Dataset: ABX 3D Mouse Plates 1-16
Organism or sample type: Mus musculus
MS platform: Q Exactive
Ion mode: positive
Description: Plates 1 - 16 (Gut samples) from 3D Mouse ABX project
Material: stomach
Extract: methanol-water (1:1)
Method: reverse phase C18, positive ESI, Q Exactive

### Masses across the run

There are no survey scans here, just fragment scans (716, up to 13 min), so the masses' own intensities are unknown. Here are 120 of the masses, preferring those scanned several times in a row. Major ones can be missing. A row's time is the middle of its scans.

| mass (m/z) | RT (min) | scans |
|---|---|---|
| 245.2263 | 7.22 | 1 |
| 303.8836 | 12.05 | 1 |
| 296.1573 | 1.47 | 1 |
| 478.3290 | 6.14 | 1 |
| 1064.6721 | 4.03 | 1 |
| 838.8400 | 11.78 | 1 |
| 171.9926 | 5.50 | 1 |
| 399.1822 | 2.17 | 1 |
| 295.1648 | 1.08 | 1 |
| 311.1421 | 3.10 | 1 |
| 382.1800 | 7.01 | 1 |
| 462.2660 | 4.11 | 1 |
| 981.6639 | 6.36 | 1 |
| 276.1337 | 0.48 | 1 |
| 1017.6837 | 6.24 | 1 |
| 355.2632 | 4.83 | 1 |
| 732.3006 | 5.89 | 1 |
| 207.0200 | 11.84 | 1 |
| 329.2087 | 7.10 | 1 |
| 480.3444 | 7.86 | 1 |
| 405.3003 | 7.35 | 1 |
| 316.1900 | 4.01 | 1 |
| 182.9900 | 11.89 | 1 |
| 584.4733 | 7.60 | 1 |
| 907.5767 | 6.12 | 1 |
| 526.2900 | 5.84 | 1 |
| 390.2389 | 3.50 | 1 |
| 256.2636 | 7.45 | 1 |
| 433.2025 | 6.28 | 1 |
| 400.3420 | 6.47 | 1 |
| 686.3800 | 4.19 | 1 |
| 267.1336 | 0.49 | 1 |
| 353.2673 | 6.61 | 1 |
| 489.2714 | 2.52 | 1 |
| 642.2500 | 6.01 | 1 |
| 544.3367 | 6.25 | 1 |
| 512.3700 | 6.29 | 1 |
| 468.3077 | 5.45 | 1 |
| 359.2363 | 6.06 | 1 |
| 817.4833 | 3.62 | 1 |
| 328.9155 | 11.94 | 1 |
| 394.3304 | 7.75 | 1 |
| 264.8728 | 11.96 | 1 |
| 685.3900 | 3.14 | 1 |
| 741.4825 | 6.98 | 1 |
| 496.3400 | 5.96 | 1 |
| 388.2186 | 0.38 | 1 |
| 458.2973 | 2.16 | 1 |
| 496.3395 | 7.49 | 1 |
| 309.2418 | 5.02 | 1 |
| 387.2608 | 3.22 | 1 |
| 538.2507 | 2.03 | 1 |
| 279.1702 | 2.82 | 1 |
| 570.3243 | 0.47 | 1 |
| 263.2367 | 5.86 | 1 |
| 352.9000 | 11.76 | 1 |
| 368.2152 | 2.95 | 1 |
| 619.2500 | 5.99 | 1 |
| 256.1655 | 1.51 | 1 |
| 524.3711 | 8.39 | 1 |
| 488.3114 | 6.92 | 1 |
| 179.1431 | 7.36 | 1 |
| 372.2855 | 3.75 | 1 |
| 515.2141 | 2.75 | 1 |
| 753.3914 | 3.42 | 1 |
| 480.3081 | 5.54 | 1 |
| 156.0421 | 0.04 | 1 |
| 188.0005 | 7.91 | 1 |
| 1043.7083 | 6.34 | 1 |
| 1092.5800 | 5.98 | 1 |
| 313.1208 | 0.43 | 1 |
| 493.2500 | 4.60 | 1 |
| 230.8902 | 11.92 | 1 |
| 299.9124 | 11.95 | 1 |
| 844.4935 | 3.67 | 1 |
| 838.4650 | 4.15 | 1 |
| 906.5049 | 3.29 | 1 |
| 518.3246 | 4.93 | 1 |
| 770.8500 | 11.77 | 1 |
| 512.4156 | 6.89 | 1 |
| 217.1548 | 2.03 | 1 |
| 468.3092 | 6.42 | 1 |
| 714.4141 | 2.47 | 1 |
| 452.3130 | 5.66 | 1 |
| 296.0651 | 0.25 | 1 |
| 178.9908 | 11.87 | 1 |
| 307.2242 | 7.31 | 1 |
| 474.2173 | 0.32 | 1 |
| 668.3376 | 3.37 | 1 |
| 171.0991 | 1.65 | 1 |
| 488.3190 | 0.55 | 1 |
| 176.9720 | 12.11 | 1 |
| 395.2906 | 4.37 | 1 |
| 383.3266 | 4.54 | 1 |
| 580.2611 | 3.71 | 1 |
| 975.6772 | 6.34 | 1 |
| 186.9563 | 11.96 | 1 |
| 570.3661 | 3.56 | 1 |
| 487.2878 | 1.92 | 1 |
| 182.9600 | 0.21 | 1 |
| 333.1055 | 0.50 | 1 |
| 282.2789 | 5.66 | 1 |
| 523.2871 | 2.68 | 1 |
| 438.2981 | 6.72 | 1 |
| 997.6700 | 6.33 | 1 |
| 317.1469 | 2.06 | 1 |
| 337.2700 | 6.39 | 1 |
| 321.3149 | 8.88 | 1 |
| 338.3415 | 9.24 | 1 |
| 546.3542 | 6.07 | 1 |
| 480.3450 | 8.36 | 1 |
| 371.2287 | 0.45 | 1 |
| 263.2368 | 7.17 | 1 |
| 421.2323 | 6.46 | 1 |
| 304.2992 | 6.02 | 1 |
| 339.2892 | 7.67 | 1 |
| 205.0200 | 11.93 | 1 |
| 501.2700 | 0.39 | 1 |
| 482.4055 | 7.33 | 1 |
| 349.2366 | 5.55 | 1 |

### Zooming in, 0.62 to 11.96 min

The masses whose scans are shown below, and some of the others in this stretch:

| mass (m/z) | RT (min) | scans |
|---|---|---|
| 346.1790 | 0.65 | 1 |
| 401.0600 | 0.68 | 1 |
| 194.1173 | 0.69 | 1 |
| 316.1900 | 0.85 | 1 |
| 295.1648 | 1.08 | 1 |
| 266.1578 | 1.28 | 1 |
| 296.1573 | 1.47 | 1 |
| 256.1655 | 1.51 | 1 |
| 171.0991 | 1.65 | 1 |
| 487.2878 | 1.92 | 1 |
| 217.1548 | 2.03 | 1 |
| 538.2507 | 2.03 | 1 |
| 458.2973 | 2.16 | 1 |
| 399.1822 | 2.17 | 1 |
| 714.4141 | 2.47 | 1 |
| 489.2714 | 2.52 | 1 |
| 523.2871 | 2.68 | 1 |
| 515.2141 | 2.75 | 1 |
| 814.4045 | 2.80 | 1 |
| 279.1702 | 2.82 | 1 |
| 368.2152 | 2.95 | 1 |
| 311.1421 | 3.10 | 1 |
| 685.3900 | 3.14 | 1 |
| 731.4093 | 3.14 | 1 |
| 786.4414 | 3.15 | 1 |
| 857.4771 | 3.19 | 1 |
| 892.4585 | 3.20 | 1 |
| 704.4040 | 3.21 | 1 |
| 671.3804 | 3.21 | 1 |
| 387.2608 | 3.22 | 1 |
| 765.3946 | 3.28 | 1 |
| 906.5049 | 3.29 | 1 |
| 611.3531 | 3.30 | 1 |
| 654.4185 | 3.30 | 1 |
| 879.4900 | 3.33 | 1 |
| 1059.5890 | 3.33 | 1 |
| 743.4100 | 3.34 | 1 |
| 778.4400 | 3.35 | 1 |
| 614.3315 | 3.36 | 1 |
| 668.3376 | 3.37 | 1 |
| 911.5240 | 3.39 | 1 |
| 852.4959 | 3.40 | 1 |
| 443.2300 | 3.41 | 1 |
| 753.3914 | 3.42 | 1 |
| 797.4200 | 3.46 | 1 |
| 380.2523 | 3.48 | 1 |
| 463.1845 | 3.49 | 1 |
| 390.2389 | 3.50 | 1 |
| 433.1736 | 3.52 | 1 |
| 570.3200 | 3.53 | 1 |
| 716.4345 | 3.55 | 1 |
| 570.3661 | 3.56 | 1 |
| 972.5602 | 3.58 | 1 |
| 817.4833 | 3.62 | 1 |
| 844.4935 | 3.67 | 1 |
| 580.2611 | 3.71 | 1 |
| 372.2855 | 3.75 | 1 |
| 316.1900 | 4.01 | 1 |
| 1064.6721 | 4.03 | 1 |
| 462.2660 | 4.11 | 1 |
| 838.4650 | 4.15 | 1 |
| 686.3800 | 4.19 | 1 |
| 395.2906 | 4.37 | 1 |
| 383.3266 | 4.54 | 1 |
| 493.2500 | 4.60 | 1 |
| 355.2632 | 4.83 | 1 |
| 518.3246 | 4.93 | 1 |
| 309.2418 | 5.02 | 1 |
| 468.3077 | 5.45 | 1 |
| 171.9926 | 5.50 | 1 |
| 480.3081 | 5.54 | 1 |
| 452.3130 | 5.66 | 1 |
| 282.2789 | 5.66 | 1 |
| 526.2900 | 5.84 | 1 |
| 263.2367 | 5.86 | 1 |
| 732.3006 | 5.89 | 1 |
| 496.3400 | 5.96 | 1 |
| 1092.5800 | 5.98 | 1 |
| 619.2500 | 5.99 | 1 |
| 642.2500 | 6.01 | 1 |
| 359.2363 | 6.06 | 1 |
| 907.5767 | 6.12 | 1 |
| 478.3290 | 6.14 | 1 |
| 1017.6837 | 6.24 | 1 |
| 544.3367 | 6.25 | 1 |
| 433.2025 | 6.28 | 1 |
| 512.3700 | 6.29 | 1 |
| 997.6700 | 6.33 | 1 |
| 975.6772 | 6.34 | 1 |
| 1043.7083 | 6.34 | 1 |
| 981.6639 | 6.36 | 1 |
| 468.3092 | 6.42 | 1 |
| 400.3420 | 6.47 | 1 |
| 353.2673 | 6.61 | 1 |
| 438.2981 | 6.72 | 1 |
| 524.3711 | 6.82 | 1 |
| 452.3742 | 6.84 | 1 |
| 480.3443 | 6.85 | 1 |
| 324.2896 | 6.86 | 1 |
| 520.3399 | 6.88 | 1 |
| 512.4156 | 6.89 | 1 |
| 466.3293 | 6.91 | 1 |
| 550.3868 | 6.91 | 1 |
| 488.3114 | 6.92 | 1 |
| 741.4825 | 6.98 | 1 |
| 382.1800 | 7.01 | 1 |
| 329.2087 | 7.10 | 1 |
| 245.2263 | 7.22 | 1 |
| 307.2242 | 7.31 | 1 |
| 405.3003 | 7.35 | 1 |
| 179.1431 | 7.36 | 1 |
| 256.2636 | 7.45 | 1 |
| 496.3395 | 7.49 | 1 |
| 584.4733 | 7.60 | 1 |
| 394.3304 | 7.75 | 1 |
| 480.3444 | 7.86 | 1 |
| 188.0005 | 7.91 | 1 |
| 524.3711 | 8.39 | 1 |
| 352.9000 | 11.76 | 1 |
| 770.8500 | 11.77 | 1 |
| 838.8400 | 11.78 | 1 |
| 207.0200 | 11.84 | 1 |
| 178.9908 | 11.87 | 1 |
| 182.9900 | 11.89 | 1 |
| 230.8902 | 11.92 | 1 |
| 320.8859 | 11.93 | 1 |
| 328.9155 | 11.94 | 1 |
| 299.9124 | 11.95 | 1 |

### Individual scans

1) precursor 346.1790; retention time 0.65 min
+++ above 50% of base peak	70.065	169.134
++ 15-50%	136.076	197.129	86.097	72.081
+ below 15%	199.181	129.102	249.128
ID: [M+H]+ of C15H27N3O4S; probably Pro-Val-Met, CSCCC(NC(=O)C(NC(=O)C1CCCN1)C(C)C)C(=O)O or a near isomer. Confidence 0.72.
Peak assignments: 199.181 C11H23N2O+; 197.129 C10H17N2O2+; 169.134 C9H17N2O+; 136.076 C8H10NO+; 129.102 C6H13N2O+; 86.097 C5H12N+; 72.081 C4H10N+; 70.065 C4H8N+

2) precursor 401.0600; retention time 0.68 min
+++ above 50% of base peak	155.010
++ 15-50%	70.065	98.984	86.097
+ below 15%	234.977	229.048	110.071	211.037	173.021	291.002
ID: By mass alone: 110.071 C5H8N3+, 86.097 C5H12N+, 70.065 C4H8N+. Commonly read as 86.097 (leucine or isoleucine immonium), 70.065 (proline immonium), though other structures fit. Ranked ion formulas (unconfirmed): C12H14N6O8P+, score 0.12.

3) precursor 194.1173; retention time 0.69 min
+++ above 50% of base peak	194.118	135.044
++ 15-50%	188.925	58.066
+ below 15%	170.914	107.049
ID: Tentatively (4-carboxyphenyl)methyl-trimethylazanium, C[N+](C)(C)Cc1ccc(C(=O)O)cc1 or a related isomer (C11H16NO2, [M]+). Confidence 0.52.
Peak assignments: 194.118 C11H16NO2+ precursor; 135.044 C8H7O2+; 107.049 C7H7O+; 58.066 C3H8N+
Chance of each structure for C11H16NO2 [M]+: (4-carboxyphenyl)methyl-trimethylazanium, C[N+](C)(C)Cc1ccc(C(=O)O)cc1 (0.43); (3-carboxyphenyl)methyl-trimethylazanium, C[N+](C)(C)Cc1cccc(C(=O)O)c1 (0.03); none of these (0.54)

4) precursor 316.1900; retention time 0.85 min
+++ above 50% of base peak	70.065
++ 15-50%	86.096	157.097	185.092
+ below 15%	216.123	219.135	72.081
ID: By mass alone: 86.096 C5H12N+, 70.065 C4H8N+. Commonly read as 86.096 (leucine or isoleucine immonium), 70.065 (proline immonium), though other structures fit.

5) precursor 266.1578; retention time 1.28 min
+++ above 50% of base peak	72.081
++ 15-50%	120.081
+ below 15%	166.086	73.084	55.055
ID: [M+H]+ of C14H20N2O3; probably Valylphenylalanine, CC(C)C(N)C(=O)NC(Cc1ccccc1)C(=O)O or a near isomer. Confidence 0.71. Class: Carboxylic acids and derivatives. The selected precursor is its M+1 isotope peak.

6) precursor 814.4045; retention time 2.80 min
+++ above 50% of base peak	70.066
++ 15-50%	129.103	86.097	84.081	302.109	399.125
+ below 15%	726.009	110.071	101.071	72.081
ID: By mass alone: 129.103 C6H13N2O+, 110.071 C5H8N3+, 101.071 C4H9N2O+, 86.097 C5H12N+, 84.081 C5H10N+, 72.081 C4H10N+, 70.066 C4H8N+. Commonly read as 86.097 (leucine or isoleucine immonium), 84.081 (lysine or pipecolate immonium), 70.066 (proline immonium), though other structures fit.

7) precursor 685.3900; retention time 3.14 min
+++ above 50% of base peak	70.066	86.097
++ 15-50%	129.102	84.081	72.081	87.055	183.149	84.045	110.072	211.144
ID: By mass alone: 129.102 C6H13N2O+, 110.072 C5H8N3+, 87.055 C3H7N2O+, 86.097 C5H12N+, 84.081 C5H10N+, 84.045 C4H6NO+, 72.081 C4H10N+, 70.066 C4H8N+. Commonly read as 110.072 (histidine immonium), 86.097 (leucine or isoleucine immonium), 84.081 (lysine or pipecolate immonium), though other structures fit. Ranked ion formulas (unconfirmed): C34H57N2O12+, score 0.19.

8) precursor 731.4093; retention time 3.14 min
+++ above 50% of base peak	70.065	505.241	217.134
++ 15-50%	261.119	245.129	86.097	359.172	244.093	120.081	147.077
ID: Tentative composition C35H55N8O9+. Confidence 0.65.
Peak assignments: 505.241 C23H33N6O7+; 261.119 C9H17N4O5+; 245.129 C14H17N2O2+; 244.093 C9H14N3O5+; 217.134 C13H17N2O+; 147.077 C5H11N2O3+; 120.081 C8H10N+; 86.097 C5H12N+; 70.065 C4H8N+

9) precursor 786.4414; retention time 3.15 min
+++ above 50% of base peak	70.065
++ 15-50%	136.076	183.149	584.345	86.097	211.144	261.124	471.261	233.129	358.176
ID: Likely formula C39H59N7O10 ([M+H]+, ion C39H60N7O10+). Confidence 0.80.
Peak assignments: 358.176 C19H24N3O4+; 261.124 C14H17N2O3+; 233.129 C13H17N2O2+; 211.144 C11H19N2O2+; 183.149 C10H19N2O+; 136.076 C8H10NO+; 86.097 C5H12N+; 70.065 C4H8N+

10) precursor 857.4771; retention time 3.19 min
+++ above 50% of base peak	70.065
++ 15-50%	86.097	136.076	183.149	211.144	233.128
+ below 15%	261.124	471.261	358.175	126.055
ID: Likely formula C42H64N8O11 ([M+H]+, ion C42H65N8O11+). Confidence 0.81.
Peak assignments: 261.124 C14H17N2O3+; 233.128 C13H17N2O2+; 211.144 C11H19N2O2+; 183.149 C10H19N2O+; 136.076 C8H10NO+; 126.055 C6H8NO2+; 86.097 C5H12N+; 70.065 C4H8N+

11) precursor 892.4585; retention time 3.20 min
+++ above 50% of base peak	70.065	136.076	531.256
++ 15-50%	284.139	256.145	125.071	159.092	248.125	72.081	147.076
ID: [M+H]+ of C44H61N9O11; probably CC(C)C(N)C(=O)NC(C(=O)NC(Cc1ccc(O)cc1)C(=O)N1CCCC1C(=O)NC(Cc1c[nH]c2ccccc12)C(=O)NC(C(=O)NC(CCC(N)=O)C(=O)O)C(C)O)C(C)C or a near isomer. Confidence 0.77. Class: Polypeptides.
Peak assignments: 284.139 C16H18N3O2+; 256.145 C15H18N3O+; 248.125 C9H18N3O5+; 159.092 C10H11N2+; 147.076 C5H11N2O3+; 136.076 C8H10NO+; 125.071 C6H9N2O+; 72.081 C4H10N+; 70.065 C4H8N+

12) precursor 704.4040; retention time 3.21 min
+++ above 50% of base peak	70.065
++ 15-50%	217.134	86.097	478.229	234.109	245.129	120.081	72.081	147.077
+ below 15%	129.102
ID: By mass alone: 147.077 C5H11N2O3+, 129.102 C6H13N2O+, 120.081 C8H10N+, 86.097 C5H12N+, 72.081 C4H10N+, 70.065 C4H8N+. Commonly read as 120.081 (phenylalanine immonium), 86.097 (leucine or isoleucine immonium), 70.065 (proline immonium), though other structures fit.

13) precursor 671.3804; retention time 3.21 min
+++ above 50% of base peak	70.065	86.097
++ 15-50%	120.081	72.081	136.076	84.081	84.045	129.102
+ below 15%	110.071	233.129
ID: By mass alone: 136.076 C8H10NO+, 129.102 C6H13N2O+, 120.081 C8H10N+, 110.071 C5H8N3+, 86.097 C5H12N+, 84.081 C5H10N+, 84.045 C4H6NO+, 72.081 C4H10N+, 70.065 C4H8N+. Commonly read as 136.076 (tyrosine immonium), 120.081 (phenylalanine immonium), 86.097 (leucine or isoleucine immonium), though other structures fit.

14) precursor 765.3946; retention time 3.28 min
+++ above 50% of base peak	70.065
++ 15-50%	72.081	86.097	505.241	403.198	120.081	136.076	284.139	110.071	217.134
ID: Tentative composition C38H53N8O9+. Confidence 0.58.
Peak assignments: 505.241 C23H33N6O7+; 284.139 C16H18N3O2+; 217.134 C13H17N2O+; 136.076 C8H10NO+; 120.081 C8H10N+; 110.071 C5H8N3+; 86.097 C5H12N+; 72.081 C4H10N+; 70.065 C4H8N+

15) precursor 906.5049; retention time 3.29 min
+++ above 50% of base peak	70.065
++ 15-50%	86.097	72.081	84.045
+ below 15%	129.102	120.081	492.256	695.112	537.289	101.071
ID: By mass alone: 129.102 C6H13N2O+, 120.081 C8H10N+, 101.071 C4H9N2O+, 86.097 C5H12N+, 84.045 C4H6NO+, 72.081 C4H10N+, 70.065 C4H8N+. Commonly read as 86.097 (leucine or isoleucine immonium), 84.045 (glutamate or glutamine fragment), 70.065 (proline immonium), though other structures fit.

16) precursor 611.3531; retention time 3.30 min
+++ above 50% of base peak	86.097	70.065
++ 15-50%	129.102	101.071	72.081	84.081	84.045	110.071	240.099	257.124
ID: By mass alone: 129.102 C6H13N2O+, 110.071 C5H8N3+, 101.071 C4H9N2O+, 86.097 C5H12N+, 84.081 C5H10N+, 84.045 C4H6NO+, 72.081 C4H10N+, 70.065 C4H8N+. Commonly read as 110.071 (histidine immonium), 86.097 (leucine or isoleucine immonium), 84.081 (lysine or pipecolate immonium), though other structures fit.

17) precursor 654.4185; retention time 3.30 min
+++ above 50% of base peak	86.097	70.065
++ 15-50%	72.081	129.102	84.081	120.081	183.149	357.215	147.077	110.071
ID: Likely formula C31H55N7O8 ([M+H]+, ion C31H56N7O8+). Confidence 0.87.
Peak assignments: 183.149 C10H19N2O+; 147.077 C5H11N2O3+; 129.102 C6H13N2O+; 120.081 C8H10N+; 110.071 C5H8N3+; 86.097 C5H12N+; 84.081 C5H10N+; 72.081 C4H10N+; 70.065 C4H8N+

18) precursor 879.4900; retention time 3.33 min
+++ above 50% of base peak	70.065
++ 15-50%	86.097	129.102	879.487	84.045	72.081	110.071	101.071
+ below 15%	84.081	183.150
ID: By mass alone: 129.102 C6H13N2O+, 110.071 C5H8N3+, 101.071 C4H9N2O+, 86.097 C5H12N+, 84.081 C5H10N+, 84.045 C4H6NO+, 72.081 C4H10N+, 70.065 C4H8N+. Commonly read as 110.071 (histidine immonium), 86.097 (leucine or isoleucine immonium), 84.045 (glutamate or glutamine fragment), though other structures fit.

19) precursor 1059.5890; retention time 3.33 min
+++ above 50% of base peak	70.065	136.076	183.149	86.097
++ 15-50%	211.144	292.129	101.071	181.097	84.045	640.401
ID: By mass alone: 136.076 C8H10NO+, 101.071 C4H9N2O+, 86.097 C5H12N+, 84.045 C4H6NO+, 70.065 C4H8N+. Commonly read as 136.076 (tyrosine immonium), 86.097 (leucine or isoleucine immonium), 84.045 (glutamate or glutamine fragment), though other structures fit.

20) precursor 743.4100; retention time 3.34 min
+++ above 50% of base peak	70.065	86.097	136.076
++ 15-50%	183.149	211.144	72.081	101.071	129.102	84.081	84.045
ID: By mass alone: 136.076 C8H10NO+, 129.102 C6H13N2O+, 101.071 C4H9N2O+, 86.097 C5H12N+, 84.081 C5H10N+, 84.045 C4H6NO+, 72.081 C4H10N+, 70.065 C4H8N+. Commonly read as 136.076 (tyrosine immonium), 86.097 (leucine or isoleucine immonium), 84.081 (lysine or pipecolate immonium), though other structures fit.

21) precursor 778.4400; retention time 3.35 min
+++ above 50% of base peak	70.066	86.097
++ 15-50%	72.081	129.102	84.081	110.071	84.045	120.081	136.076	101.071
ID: By mass alone: 136.076 C8H10NO+, 129.102 C6H13N2O+, 120.081 C8H10N+, 110.071 C5H8N3+, 101.071 C4H9N2O+, 86.097 C5H12N+, 84.081 C5H10N+, 84.045 C4H6NO+, 72.081 C4H10N+, 70.066 C4H8N+. Commonly read as 136.076 (tyrosine immonium), 120.081 (phenylalanine immonium), 110.071 (histidine immonium), though other structures fit.

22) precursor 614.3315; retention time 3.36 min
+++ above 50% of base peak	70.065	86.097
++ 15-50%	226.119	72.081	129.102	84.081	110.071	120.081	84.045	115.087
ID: By mass alone: 129.102 C6H13N2O+, 120.081 C8H10N+, 115.087 C5H11N2O+, 110.071 C5H8N3+, 86.097 C5H12N+, 84.081 C5H10N+, 84.045 C4H6NO+, 72.081 C4H10N+, 70.065 C4H8N+. Commonly read as 120.081 (phenylalanine immonium), 110.071 (histidine immonium), 86.097 (leucine or isoleucine immonium), though other structures fit.

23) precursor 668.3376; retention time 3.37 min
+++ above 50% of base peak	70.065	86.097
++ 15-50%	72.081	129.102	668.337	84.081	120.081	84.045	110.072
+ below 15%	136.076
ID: By mass alone: 136.076 C8H10NO+, 129.102 C6H13N2O+, 120.081 C8H10N+, 110.072 C5H8N3+, 86.097 C5H12N+, 84.081 C5H10N+, 84.045 C4H6NO+, 72.081 C4H10N+, 70.065 C4H8N+. Commonly read as 120.081 (phenylalanine immonium), 110.072 (histidine immonium), 86.097 (leucine or isoleucine immonium), though other structures fit.

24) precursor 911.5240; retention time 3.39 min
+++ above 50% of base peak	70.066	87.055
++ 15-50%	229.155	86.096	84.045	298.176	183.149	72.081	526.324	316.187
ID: By mass alone: 87.055 C3H7N2O+, 86.096 C5H12N+, 84.045 C4H6NO+, 72.081 C4H10N+, 70.066 C4H8N+. Commonly read as 86.096 (leucine or isoleucine immonium), 84.045 (glutamate or glutamine fragment), 70.066 (proline immonium), though other structures fit.

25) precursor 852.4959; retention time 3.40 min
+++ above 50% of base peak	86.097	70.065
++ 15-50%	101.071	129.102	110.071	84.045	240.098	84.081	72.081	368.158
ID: By mass alone: 129.102 C6H13N2O+, 110.071 C5H8N3+, 101.071 C4H9N2O+, 86.097 C5H12N+, 84.081 C5H10N+, 84.045 C4H6NO+, 72.081 C4H10N+, 70.065 C4H8N+. Commonly read as 110.071 (histidine immonium), 86.097 (leucine or isoleucine immonium), 84.081 (lysine or pipecolate immonium), though other structures fit.

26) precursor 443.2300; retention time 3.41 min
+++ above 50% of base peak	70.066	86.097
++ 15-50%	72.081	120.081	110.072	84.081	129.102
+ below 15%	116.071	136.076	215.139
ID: By mass alone: 136.076 C8H10NO+, 129.102 C6H13N2O+, 120.081 C8H10N+, 116.071 C5H10NO2+, 110.072 C5H8N3+, 86.097 C5H12N+, 84.081 C5H10N+, 72.081 C4H10N+, 70.066 C4H8N+. Commonly read as 120.081 (phenylalanine immonium), 110.072 (histidine immonium), 86.097 (leucine or isoleucine immonium), though other structures fit.

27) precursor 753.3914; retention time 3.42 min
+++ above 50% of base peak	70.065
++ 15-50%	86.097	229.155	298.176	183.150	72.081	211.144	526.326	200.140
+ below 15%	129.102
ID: Likely formula C35H54N8O9 ([M+Na]+, ion C35H54N8NaO9+). Another ion of the same compound would help confirm this. Confidence 0.71.
Peak assignments: 229.155 C11H21N2O3+; 211.144 C11H19N2O2+; 200.140 C9H18N3O2+; 183.150 C10H19N2O+; 129.102 C6H13N2O+; 86.097 C5H12N+; 72.081 C4H10N+; 70.065 C4H8N+

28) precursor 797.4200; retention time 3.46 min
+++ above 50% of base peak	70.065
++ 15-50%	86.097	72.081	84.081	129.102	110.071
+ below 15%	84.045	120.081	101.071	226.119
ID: By mass alone: 120.081 C8H10N+, 110.071 C5H8N3+, 101.071 C4H9N2O+, 86.097 C5H12N+, 84.081 C5H10N+, 84.045 C4H6NO+, 72.081 C4H10N+, 70.065 C4H8N+. Commonly read as 110.071 (histidine immonium), 86.097 (leucine or isoleucine immonium), 84.081 (lysine or pipecolate immonium), though other structures fit.

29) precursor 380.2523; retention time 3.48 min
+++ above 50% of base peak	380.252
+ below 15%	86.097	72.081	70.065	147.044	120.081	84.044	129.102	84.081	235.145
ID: Likely formula C18H35N3O4 ([M+Na]+, ion C18H35N3NaO4+). Confidence 0.86. Class: Polypeptides. Another ion of the same compound would help confirm this.
Peak assignments: 380.252 C18H35N3NaO4+ precursor; 147.044 C9H7O2+; 129.102 C6H13N2O+; 120.081 C8H10N+; 86.097 C5H12N+; 84.081 C5H10N+; 84.044 C4H6NO+; 72.081 C4H10N+; 70.065 C4H8N+

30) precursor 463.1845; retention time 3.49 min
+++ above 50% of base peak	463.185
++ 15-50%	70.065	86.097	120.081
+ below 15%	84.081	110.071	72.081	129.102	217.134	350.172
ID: Tentatively Diferuloyl putrescine, COc1cc(C=CC(=O)NCCCCNC(=O)C=Cc2ccc(O)c(OC)c2)ccc1O (C24H28N2O6, [M+Na]+). Confidence 0.65. Class: Cinnamic acids and derivatives.
Peak assignments: 463.185 C24H28N2NaO6+ precursor; 350.172 C20H25NNaO3+; 217.134 C13H17N2O+; 129.102 C6H13N2O+; 120.081 C8H10N+; 86.097 C5H12N+; 84.081 C5H10N+; 72.081 C4H10N+; 70.065 C4H8N+
Chance of each structure for C24H28N2O6 [M+Na]+: Diferuloyl putrescine, COc1cc(C=CC(=O)NCCCCNC(=O)C=Cc2ccc(O)c(OC)c2)ccc1O (0.65); COc1ccc(C=CC(=O)NCCCCNC(=O)C=Cc2ccc(OC)c(O)c2)cc1O (0.05); none of these (0.30)

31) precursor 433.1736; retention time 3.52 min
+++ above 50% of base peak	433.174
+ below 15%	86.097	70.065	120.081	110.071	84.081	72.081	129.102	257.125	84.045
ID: Tentative composition C23H26N2NaO5+. Confidence 0.70.
Peak assignments: 433.174 C23H26N2NaO5+ precursor; 257.125 C12H19NO5+•; 129.102 C6H13N2O+; 120.081 C8H10N+; 86.097 C5H12N+; 84.081 C5H10N+; 84.045 C4H6NO+; 72.081 C4H10N+; 70.065 C4H8N+

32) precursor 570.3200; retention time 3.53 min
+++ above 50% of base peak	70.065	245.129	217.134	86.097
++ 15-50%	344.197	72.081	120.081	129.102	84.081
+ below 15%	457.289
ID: By mass alone: 129.102 C6H13N2O+, 120.081 C8H10N+, 86.097 C5H12N+, 84.081 C5H10N+, 72.081 C4H10N+, 70.065 C4H8N+. Commonly read as 120.081 (phenylalanine immonium), 84.081 (lysine or pipecolate immonium), 70.065 (proline immonium), though other structures fit. Ranked ion formulas (unconfirmed): C28H48N3O7S+, score 0.11.

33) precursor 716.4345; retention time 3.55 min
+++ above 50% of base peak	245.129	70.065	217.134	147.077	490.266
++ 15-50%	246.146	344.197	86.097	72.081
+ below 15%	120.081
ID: Likely formula C36H57N7O8 ([M+H]+, ion C36H58N7O8+). Confidence 0.89.
Peak assignments: 490.266 C24H36N5O6+; 344.197 C19H26N3O3+; 246.146 C11H16N7+; 245.129 C14H17N2O2+; 217.134 C13H17N2O+; 147.077 C5H11N2O3+; 120.081 C8H10N+; 86.097 C5H12N+; 72.081 C4H10N+; 70.065 C4H8N+

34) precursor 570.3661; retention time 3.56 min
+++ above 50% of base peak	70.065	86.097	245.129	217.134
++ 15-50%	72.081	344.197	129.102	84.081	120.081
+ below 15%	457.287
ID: By mass alone: 129.102 C6H13N2O+, 120.081 C8H10N+, 86.097 C5H12N+, 84.081 C5H10N+, 72.081 C4H10N+, 70.065 C4H8N+. Commonly read as 120.081 (phenylalanine immonium), 84.081 (lysine or pipecolate immonium), 70.065 (proline immonium), though other structures fit.

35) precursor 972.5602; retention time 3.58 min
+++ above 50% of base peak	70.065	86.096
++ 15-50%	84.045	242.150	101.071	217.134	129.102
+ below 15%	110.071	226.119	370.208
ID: By mass alone: 110.071 C5H8N3+, 101.071 C4H9N2O+, 86.096 C5H12N+, 84.045 C4H6NO+, 70.065 C4H8N+. Commonly read as 86.096 (leucine or isoleucine immonium), 84.045 (glutamate or glutamine fragment), 70.065 (proline immonium), though other structures fit.

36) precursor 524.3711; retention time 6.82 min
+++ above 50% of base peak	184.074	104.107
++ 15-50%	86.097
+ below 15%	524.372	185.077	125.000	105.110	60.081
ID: lysophosphatidylcholine; LPC 18:0; C26H54NO7P; [M+H]+.
Peak assignments: 524.372 C26H55NO7P+ precursor; 184.074 C5H15NO4P+; 125.000 C2H6O4P+; 104.107 C5H14NO+; 86.097 C5H12N+; 60.081 C3H10N+

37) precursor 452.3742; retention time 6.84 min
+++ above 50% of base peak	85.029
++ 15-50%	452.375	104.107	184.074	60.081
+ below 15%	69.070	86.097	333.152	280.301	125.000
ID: Composition C27H50NO4+; not identified further. Confidence 0.99. Class: Fatty Acyls.
Peak assignments: 452.375 C27H50NO4+ precursor; 280.301 C19H38N+; 104.107 C5H14NO+; 86.097 C5H12N+; 85.029 C4H5O2+; 69.070 C5H9+; 60.081 C3H10N+

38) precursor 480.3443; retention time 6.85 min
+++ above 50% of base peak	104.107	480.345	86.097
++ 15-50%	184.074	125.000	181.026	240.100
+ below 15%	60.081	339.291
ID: Likely formula C24H50NO6P ([M+H]+, ion C24H51NO6P+). Confidence 0.97. Class: Glycerophospholipids.
Peak assignments: 480.345 C24H51NO6P+ precursor; 339.291 C21H39O3+; 240.100 C8H19NO5P+; 184.074 C5H15NO4P+; 181.026 C5H10O5P+; 125.000 C2H6O4P+; 104.107 C5H14NO+; 86.097 C5H12N+; 60.081 C3H10N+

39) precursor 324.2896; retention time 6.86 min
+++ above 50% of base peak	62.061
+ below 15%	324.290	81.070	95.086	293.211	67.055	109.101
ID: Lipid NAE 18:2 (C20H37NO2, [M+H]+); chains and positions are not fixed. Confidence 0.98.
Peak assignments: 324.290 C20H38NO2+ precursor; 109.101 C8H13+; 95.086 C7H11+; 81.070 C6H9+; 67.055 C5H7+; 62.061 C2H8NO+

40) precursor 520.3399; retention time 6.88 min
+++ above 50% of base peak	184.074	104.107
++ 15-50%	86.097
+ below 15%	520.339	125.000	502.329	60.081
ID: [M+H]+ of LPC 18:2, C26H50NO7P (rule-based lipid annotation).
Peak assignments: 520.339 C26H51NO7P+ precursor; 502.329 C26H49NO6P+; 184.074 C5H15NO4P+; 125.000 C2H6O4P+; 104.107 C5H14NO+; 86.097 C5H12N+; 60.081 C3H10N+

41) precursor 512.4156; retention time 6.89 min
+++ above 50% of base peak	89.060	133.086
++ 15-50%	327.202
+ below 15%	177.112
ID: Likely formula C26H54O8 ([M+NH4]+, ion C26H58NO8+). Confidence 0.96. Class: Organooxygen compounds.
Peak assignments: 327.202 C14H31O8+; 177.112 C8H17O4+; 133.086 C6H13O3+; 89.060 C4H9O2+

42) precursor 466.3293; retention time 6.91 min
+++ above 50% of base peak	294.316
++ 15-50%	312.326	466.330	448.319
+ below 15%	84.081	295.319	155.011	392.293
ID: Likely formula C23H48NO6P ([M+H]+, ion C23H49NO6P+). Confidence 0.96.
Peak assignments: 466.330 C23H49NO6P+ precursor; 448.319 C23H47NO5P+; 392.293 C20H43NO4P+; 312.326 C20H42NO+; 294.316 C20H40N+; 155.011 C3H8O5P+; 84.081 C5H10N+

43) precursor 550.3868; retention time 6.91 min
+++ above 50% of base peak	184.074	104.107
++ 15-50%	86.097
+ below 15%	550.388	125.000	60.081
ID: LPC 20:1, C28H56NO7P, [M+H]+; lysophosphatidylcholine by its class-specific fragments.
Peak assignments: 550.388 C28H57NO7P+ precursor; 184.074 C5H15NO4P+; 125.000 C2H6O4P+; 104.107 C5H14NO+; 86.097 C5H12N+; 60.081 C3H10N+

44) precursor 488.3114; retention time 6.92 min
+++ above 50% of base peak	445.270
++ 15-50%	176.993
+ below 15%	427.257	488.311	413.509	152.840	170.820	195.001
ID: Comes out with scan 42, and together they fit one molecule, C23H48NO6P, as [M+H]+ there and [M+Na]+ here. Probably LPE O-18:1, C23H48NO6P, as [M+Na]+. Confidence 0.71.
Peak assignments: 488.311 C23H48NNaO6P+ precursor; 445.270 C21H43NaO6P+; 427.257 C21H41NaO5P+; 176.993 C3H7NaO5P+

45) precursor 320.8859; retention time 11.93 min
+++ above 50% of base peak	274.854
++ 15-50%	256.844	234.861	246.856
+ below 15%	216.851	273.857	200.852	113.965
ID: Likely inorganic or metal-containing ion. Confidence 0.80.

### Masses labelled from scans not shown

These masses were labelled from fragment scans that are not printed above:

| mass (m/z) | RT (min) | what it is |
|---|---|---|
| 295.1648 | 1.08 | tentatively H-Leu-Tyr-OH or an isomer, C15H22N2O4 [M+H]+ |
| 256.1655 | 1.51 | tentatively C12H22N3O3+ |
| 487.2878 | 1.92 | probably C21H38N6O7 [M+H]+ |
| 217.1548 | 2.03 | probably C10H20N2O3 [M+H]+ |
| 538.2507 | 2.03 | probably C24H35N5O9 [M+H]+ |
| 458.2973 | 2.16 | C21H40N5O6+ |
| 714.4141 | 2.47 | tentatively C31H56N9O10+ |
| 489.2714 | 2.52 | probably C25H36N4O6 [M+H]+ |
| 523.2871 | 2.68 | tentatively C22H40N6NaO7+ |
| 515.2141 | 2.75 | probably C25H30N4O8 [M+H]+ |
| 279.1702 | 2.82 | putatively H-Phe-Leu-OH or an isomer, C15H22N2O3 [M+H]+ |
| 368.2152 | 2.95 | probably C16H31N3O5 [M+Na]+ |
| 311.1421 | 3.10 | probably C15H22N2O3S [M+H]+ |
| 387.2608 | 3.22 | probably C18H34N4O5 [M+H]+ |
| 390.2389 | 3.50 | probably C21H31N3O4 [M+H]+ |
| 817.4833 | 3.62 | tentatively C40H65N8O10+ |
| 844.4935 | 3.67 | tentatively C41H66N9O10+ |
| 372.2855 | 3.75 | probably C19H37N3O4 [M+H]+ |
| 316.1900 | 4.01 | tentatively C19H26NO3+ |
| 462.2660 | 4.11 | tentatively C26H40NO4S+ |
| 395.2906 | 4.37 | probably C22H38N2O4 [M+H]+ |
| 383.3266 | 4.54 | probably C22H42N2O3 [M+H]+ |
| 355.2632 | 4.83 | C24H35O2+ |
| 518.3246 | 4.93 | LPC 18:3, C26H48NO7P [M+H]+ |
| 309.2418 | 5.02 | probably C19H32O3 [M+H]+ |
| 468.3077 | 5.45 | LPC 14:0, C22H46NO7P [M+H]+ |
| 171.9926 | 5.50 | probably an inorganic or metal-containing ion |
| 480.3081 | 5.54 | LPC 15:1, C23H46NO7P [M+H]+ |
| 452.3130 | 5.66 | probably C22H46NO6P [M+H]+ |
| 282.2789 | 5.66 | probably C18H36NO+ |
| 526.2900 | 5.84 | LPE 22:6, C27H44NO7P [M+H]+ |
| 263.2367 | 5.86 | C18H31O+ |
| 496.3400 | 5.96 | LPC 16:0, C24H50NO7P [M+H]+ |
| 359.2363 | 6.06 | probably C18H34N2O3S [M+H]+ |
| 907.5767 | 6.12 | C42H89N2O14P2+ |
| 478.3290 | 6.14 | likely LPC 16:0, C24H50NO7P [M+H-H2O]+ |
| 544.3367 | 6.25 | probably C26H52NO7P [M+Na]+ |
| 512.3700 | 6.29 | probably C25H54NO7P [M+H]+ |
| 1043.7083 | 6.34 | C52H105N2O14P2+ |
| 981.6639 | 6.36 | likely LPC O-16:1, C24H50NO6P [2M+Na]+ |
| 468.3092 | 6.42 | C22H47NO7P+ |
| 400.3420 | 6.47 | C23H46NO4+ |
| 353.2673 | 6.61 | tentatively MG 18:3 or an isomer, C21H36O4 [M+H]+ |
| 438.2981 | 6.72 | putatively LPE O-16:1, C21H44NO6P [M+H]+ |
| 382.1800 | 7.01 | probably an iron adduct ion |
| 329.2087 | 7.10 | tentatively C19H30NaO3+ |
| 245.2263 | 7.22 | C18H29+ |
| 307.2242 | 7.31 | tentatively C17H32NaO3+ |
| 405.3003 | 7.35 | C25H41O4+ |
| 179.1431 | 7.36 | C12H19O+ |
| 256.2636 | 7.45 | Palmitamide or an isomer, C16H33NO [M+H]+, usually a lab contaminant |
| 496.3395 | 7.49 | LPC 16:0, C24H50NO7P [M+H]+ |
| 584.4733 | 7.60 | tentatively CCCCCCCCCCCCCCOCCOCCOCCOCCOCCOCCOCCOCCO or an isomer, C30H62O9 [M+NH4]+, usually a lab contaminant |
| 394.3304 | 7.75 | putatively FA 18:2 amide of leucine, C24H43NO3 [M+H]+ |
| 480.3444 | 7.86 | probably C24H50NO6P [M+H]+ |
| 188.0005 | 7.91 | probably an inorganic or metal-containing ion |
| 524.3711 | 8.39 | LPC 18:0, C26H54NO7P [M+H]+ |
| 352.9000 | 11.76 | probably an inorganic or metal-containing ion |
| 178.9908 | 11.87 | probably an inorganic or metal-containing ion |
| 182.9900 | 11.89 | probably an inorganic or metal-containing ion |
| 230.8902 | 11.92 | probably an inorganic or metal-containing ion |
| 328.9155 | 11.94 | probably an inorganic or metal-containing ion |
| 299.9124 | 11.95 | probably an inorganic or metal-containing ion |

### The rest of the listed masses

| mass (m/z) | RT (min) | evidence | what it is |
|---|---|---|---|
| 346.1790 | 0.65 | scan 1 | likely Pro-Val-Met or an isomer, C15H27N3O4S [M+H]+ |
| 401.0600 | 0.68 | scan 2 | unassigned |
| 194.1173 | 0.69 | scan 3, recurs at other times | tentatively (4-carboxyphenyl)methyl-trimethylazanium or an isomer, C11H16NO2 [M]+, usually a lab contaminant (perhaps background, or a peak's tail) |
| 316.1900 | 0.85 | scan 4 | unassigned |
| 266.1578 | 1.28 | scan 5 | perhaps an isotope peak of C14H21N2O3+ |
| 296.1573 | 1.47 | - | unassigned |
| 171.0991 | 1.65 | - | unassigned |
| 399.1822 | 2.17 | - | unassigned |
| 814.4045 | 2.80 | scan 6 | unassigned |
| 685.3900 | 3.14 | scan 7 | unassigned |
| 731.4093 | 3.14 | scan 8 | tentatively C35H55N8O9+ |
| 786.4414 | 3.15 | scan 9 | probably C39H59N7O10 [M+H]+ |
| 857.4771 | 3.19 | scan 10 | probably C42H64N8O11 [M+H]+ |
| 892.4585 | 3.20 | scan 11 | likely CC(C)C(N)C(=O)NC(C(=O)NC(Cc1ccc(O)cc1)C(=O)N1CCCC1C(=O)NC(Cc1c[nH]c2ccccc12)C(=O)NC(C(=O)NC(CCC(N)=O)C(=O)O)C(C)O)C(C)C or an isomer, C44H61N9O11 [M+H]+ |
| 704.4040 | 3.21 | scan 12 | unassigned |
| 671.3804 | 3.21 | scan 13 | unassigned |
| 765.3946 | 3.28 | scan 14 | tentatively C38H53N8O9+ |
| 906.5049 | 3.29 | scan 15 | unassigned |
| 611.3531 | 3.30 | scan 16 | unassigned |
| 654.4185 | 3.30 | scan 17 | probably C31H55N7O8 [M+H]+ |
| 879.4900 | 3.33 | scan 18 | unassigned |
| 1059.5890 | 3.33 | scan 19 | unassigned |
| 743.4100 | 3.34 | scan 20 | unassigned |
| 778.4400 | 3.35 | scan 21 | unassigned |
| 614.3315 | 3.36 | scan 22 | unassigned |
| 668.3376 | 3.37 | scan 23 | unassigned |
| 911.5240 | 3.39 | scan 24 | unassigned |
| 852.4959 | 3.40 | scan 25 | unassigned |
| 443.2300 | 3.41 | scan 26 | unassigned |
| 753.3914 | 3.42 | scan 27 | probably C35H54N8O9 [M+Na]+ |
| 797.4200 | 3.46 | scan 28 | unassigned |
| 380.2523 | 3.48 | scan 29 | probably C18H35N3O4 [M+Na]+ |
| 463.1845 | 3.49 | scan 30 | tentatively Diferuloyl putrescine, C24H28N2O6 [M+Na]+ |
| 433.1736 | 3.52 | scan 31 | tentatively C23H26N2NaO5+ |
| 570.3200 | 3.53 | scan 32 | unassigned |
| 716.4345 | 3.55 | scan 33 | probably C36H57N7O8 [M+H]+ |
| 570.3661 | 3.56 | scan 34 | unassigned |
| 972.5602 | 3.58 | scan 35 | unassigned |
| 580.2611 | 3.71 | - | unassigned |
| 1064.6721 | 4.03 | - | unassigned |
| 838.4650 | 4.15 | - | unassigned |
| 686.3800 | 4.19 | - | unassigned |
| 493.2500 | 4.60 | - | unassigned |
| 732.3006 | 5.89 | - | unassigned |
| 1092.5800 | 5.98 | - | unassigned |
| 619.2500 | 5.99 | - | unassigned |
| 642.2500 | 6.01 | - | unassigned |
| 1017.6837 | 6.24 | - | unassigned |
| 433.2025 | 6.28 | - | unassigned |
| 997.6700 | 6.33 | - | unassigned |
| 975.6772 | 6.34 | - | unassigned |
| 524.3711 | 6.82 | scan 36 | LPC 18:0, C26H54NO7P [M+H]+ |
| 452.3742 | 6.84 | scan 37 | C27H50NO4+ |
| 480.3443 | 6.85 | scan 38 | probably C24H50NO6P [M+H]+ |
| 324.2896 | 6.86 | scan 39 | NAE 18:2, C20H37NO2 [M+H]+ |
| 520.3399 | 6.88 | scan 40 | LPC 18:2, C26H50NO7P [M+H]+ |
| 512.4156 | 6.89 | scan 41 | probably C26H54O8 [M+NH4]+ |
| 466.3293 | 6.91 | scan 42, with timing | probably [M+H]+ of the molecule that gives 488.3114 (likely LPE O-18:1) |
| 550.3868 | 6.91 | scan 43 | LPC 20:1, C28H56NO7P [M+H]+ |
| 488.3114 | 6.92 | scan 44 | likely LPE O-18:1, C23H48NO6P [M+Na]+ |
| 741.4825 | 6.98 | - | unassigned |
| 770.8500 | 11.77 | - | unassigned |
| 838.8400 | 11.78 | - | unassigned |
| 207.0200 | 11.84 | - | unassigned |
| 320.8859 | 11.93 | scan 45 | probably an inorganic or metal-containing ion |

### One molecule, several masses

- At 6.92 min, 2 masses probably come from one molecule, likely LPE O-18:1 (C23H48NO6P): 488.3114 [M+Na]+ and 466.3293 [M+H]+.